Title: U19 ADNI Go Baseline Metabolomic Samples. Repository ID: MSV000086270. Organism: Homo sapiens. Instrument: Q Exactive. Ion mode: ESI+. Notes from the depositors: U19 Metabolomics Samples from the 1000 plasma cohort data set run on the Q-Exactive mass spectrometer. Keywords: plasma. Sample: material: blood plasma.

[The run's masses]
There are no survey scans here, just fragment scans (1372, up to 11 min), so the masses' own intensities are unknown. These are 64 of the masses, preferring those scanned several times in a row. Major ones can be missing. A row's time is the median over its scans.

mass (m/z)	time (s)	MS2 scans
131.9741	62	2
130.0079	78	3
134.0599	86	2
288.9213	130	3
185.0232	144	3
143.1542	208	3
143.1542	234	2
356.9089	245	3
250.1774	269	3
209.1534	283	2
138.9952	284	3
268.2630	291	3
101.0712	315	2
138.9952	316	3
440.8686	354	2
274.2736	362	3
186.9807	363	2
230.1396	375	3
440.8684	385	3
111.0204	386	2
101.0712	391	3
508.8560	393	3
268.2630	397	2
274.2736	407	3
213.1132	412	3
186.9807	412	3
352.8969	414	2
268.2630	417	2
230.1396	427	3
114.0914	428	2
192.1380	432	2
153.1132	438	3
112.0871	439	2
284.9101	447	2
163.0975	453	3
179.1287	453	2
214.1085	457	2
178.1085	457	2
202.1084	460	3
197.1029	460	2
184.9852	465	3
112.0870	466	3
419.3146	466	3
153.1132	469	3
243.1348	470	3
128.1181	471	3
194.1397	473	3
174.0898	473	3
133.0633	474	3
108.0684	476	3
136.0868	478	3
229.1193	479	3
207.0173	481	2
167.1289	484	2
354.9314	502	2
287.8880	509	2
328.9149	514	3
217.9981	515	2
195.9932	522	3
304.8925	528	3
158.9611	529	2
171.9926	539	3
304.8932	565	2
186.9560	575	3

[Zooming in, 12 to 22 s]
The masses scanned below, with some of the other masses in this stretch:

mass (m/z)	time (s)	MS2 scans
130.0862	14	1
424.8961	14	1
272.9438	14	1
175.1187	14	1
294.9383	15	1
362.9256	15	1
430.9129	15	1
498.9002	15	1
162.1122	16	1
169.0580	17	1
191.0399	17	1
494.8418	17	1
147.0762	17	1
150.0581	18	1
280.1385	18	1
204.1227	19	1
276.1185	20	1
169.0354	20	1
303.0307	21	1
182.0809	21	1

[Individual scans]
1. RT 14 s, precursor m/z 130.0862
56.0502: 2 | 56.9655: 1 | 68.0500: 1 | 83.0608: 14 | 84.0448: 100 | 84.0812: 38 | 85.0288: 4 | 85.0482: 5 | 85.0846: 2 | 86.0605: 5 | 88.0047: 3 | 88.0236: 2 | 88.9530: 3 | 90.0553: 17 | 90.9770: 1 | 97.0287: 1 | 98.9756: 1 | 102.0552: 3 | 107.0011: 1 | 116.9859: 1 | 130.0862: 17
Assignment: Likely formula C6H11NO2 ([M+H]+, ion C6H12NO2+). Likely class: Carboxylic acids and derivatives.
Structure candidates for C6H11NO2 [M+H]+, most likely first: Pipecolic acid, O=C(O)C1CCCCN1, p=35% | 2-(prop-1-en-2-ylamino)propanoic acid, C=C(C)NC(C)C(=O)O, p=7% | none of these, p=58%
Peak assignments: 130.0862: precursor | 90.0553: C3H8NO2+ (loss of C3H4) | 86.0605: C4H8NO+ (loss of C2H4O) | 84.0812: C5H10N+ (loss of CH2O2) | 84.0448: C4H6NO+ (loss of C2H6O)

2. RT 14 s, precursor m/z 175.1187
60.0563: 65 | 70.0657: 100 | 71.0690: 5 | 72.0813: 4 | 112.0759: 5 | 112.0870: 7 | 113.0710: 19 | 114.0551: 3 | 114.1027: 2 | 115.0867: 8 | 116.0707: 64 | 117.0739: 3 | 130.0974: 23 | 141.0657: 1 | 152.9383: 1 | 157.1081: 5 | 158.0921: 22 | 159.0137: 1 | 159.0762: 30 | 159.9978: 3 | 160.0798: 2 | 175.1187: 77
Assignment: Best structure, with high confidence: Arginine, NC(N)=NCCCC(N)C(=O)O (C6H14N4O2, [M+H]+). Likely class: Carboxylic acids and derivatives.
Structure candidates for C6H14N4O2 [M+H]+, most likely first: Arginine, NC(N)=NCCCC(N)C(=O)O, p=93% | none of these, p=7%
Peak assignments: 175.1187: precursor | 158.0921: C6H12N3O2+ (loss of NH3) | 157.1081: C6H13N4O+ (loss of H2O) | 130.0974: C5H12N3O+ (loss of CH3NO) | 116.0707: C5H10NO2+ (loss of CH5N3) | 115.0867: C5H11N2O+ (loss of CH4N2O) | 113.0710: C5H9N2O+ (loss of CH6N2O) | 112.0870: C5H10N3+ (loss of CH5NO2) | 72.0813: C4H10N+ (loss of C2H5N3O2) | 70.0657: C4H8N+ (loss of C2H7N3O2)

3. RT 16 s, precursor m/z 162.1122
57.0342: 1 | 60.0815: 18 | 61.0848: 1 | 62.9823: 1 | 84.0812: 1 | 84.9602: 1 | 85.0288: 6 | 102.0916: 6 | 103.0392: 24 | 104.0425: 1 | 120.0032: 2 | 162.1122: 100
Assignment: Composition C7H16NO3+; not identified further.
Peak assignments: 162.1122: precursor | 103.0392: C4H7O3+ (loss of C3H9N) | 102.0916: C5H12NO+ (loss of C2H4O2) | 85.0288: C4H5O2+ | 60.0815: C3H10N+ (loss of C4H6O3)

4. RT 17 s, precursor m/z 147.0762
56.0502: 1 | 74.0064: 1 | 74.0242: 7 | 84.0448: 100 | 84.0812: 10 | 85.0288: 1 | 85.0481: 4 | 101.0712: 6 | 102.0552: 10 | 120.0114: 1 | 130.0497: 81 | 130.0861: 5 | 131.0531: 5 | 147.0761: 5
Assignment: [M+H]+, C5H10N2O3, N=C(O)CCC(N)C(=O)O, Glutamine [level 2]. Compound class: Organic acids and derivatives > Carboxylic acids and derivatives.
Peak assignments: 147.0761: precursor | 130.0497: C5H8NO3+ (loss of NH3) | 102.0552: C4H8NO2+ (loss of CH3NO) | 101.0712: C4H9N2O+ (loss of CH2O2) | 85.0288: C4H5O2+ (loss of CH6N2O) | 84.0448: C4H6NO+ (loss of CH5NO2) | 56.0502: C3H6N+ (loss of C2H5NO3)

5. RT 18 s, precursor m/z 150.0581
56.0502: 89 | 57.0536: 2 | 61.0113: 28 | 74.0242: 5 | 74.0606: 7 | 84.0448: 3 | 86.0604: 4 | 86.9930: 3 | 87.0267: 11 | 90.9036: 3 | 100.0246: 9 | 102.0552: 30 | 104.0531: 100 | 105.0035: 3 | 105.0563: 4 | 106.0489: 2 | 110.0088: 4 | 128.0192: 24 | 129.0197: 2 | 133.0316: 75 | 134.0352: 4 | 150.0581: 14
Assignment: Neutral formula C5H11NO2S ([M+H]+); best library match Methionine, SMILES CSCCC(N)C(=O)O. (Carboxylic acids and derivatives).
Peak assignments: 150.0581: precursor | 133.0316: C5H9O2S+ (loss of NH3) | 104.0531: C4H10NS+ (loss of CH2O2) | 102.0552: C4H8NO2+ (loss of CH4S) | 87.0267: C4H7S+ (loss of CH5NO2) | 84.0448: C4H6NO+ | 74.0606: C3H8NO+ (loss of C2H4OS) | 74.0242: C2H4NO2+ (loss of C3H8S) | 61.0113: C2H5S+ (loss of C3H7NO2) | 56.0502: C3H6N+ (loss of C2H6O2S)

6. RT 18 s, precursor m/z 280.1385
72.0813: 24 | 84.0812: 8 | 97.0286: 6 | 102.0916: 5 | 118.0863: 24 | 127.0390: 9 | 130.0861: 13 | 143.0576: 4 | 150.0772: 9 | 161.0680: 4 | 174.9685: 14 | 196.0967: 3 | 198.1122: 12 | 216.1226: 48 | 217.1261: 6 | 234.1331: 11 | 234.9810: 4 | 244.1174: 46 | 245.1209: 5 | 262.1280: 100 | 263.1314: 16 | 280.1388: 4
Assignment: Likely formula C11H21NO7 ([M+H]+, ion C11H22NO7+). Likely class: Carboxylic acids and derivatives.
Structure candidates for C11H21NO7 [M+H]+, most likely first: N-(1-Deoxy-1-fructosyl)valine, CC(C)C(NCC1(O)OC(CO)C(O)C1O)C(=O)O, p=16% | CC(C)C(NCC(=O)C(O)C(O)C(O)CO)C(=O)O, p=8% | N-(1-deoxy-fructopyranos-1-yl)-valine betaine, CC(C)C(NCC1(O)OCC(O)C(O)C1O)C(=O)O, p=7% | none of these, p=69%
Peak assignments: 280.1388: precursor | 262.1280: C11H20NO6+ (loss of H2O) | 244.1174: C11H18NO5+ (loss of 2 H2O) | 234.1331: C10H20NO5+ (loss of CH2O2) | 216.1226: C10H18NO4+ (loss of CH2O2 + H2O) | 198.1122: C10H16NO3+ | 130.0861: C6H12NO2+ (loss of C5H10O5) | 127.0390: C6H7O3+ | 118.0863: C5H12NO2+ (loss of C6H10O5) | 102.0916: C5H12NO+ (loss of C6H10O6) | 97.0286: C5H5O2+ | 84.0812: C5H10N+ (loss of C6H12O7) | 72.0813: C4H10N+

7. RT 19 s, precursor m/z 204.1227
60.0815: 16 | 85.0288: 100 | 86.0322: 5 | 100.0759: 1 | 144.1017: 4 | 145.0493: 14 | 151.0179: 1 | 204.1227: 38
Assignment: [M]+, C9H18NO4, CC(=O)OC(CC(=O)O)C[N+](C)(C)C, Acetylcarnitine [level 2] Lipid shorthand: CAR 2:0. (Fatty Acyls).
Peak assignments: 204.1227: precursor | 145.0493: C6H9O4+ (loss of C3H9N) | 144.1017: C7H14NO2+ (loss of C2H4O2) | 85.0288: C4H5O2+ acylcarnitine marker | 60.0815: C3H10N+ protonated trimethylamine

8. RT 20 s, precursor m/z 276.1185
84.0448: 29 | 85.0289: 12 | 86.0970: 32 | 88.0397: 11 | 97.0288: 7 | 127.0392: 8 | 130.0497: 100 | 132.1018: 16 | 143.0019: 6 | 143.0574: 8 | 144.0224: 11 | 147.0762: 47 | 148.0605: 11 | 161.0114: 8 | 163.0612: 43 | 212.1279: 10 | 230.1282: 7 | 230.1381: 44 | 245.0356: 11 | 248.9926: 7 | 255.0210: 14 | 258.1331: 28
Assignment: Composition C10H18N3O6+; not identified further. Likely class: Carboxylic acids and derivatives.
Peak assignments: 163.0612: C6H11O5+ (loss of C4H7N3O) | 148.0605: C5H10NO4+ (loss of C5H8N2O2) | 147.0762: C5H11N2O3+ (loss of C5H7NO3) | 132.1018: C6H14NO2+ (loss of C4H4N2O4) | 130.0497: C5H8NO3+ (loss of C5H10N2O3) | 127.0392: C6H7O3+ (loss of C4H11N3O3) | 97.0288: C5H5O2+ (loss of C5H13N3O4) | 88.0397: C3H6NO2+ (loss of C7H12N2O4) | 86.0970: C5H12N+ (loss of C5H6N2O6) | 85.0289: C4H5O2+ (loss of C6H13N3O4) | 84.0448: C4H6NO+ (loss of C6H12N2O5)

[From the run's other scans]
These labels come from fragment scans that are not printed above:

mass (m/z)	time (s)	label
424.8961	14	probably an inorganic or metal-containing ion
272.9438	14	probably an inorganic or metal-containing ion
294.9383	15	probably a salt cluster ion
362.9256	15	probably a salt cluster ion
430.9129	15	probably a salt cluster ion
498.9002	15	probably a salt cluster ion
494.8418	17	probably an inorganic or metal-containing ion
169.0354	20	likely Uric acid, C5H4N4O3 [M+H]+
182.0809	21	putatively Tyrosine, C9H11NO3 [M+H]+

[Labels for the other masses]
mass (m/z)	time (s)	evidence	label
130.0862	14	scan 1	probably C6H11NO2 [M+H]+
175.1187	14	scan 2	Arginine, C6H14N4O2 [M+H]+
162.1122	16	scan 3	C7H16NO3+
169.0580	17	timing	probably [M+Na]+ of the molecule that gives 147.0762 (putatively Glutamine)
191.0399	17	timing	probably [M+2Na-H]+ of the molecule that gives 147.0762 (putatively Glutamine)
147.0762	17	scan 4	putatively Glutamine, C5H10N2O3 [M+H]+
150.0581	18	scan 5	putatively Methionine, C5H11NO2S [M+H]+
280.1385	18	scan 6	probably C11H21NO7 [M+H]+
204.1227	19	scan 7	putatively Acetylcarnitine, C9H18NO4 [M]+
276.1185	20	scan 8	C10H18N3O6+
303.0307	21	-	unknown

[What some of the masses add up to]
- At 17 s, 3 masses probably come from one molecule, putatively Glutamine (C5H10N2O3): 147.0762 [M+H]+, 169.0580 [M+Na]+ and 191.0399 [M+2Na-H]+.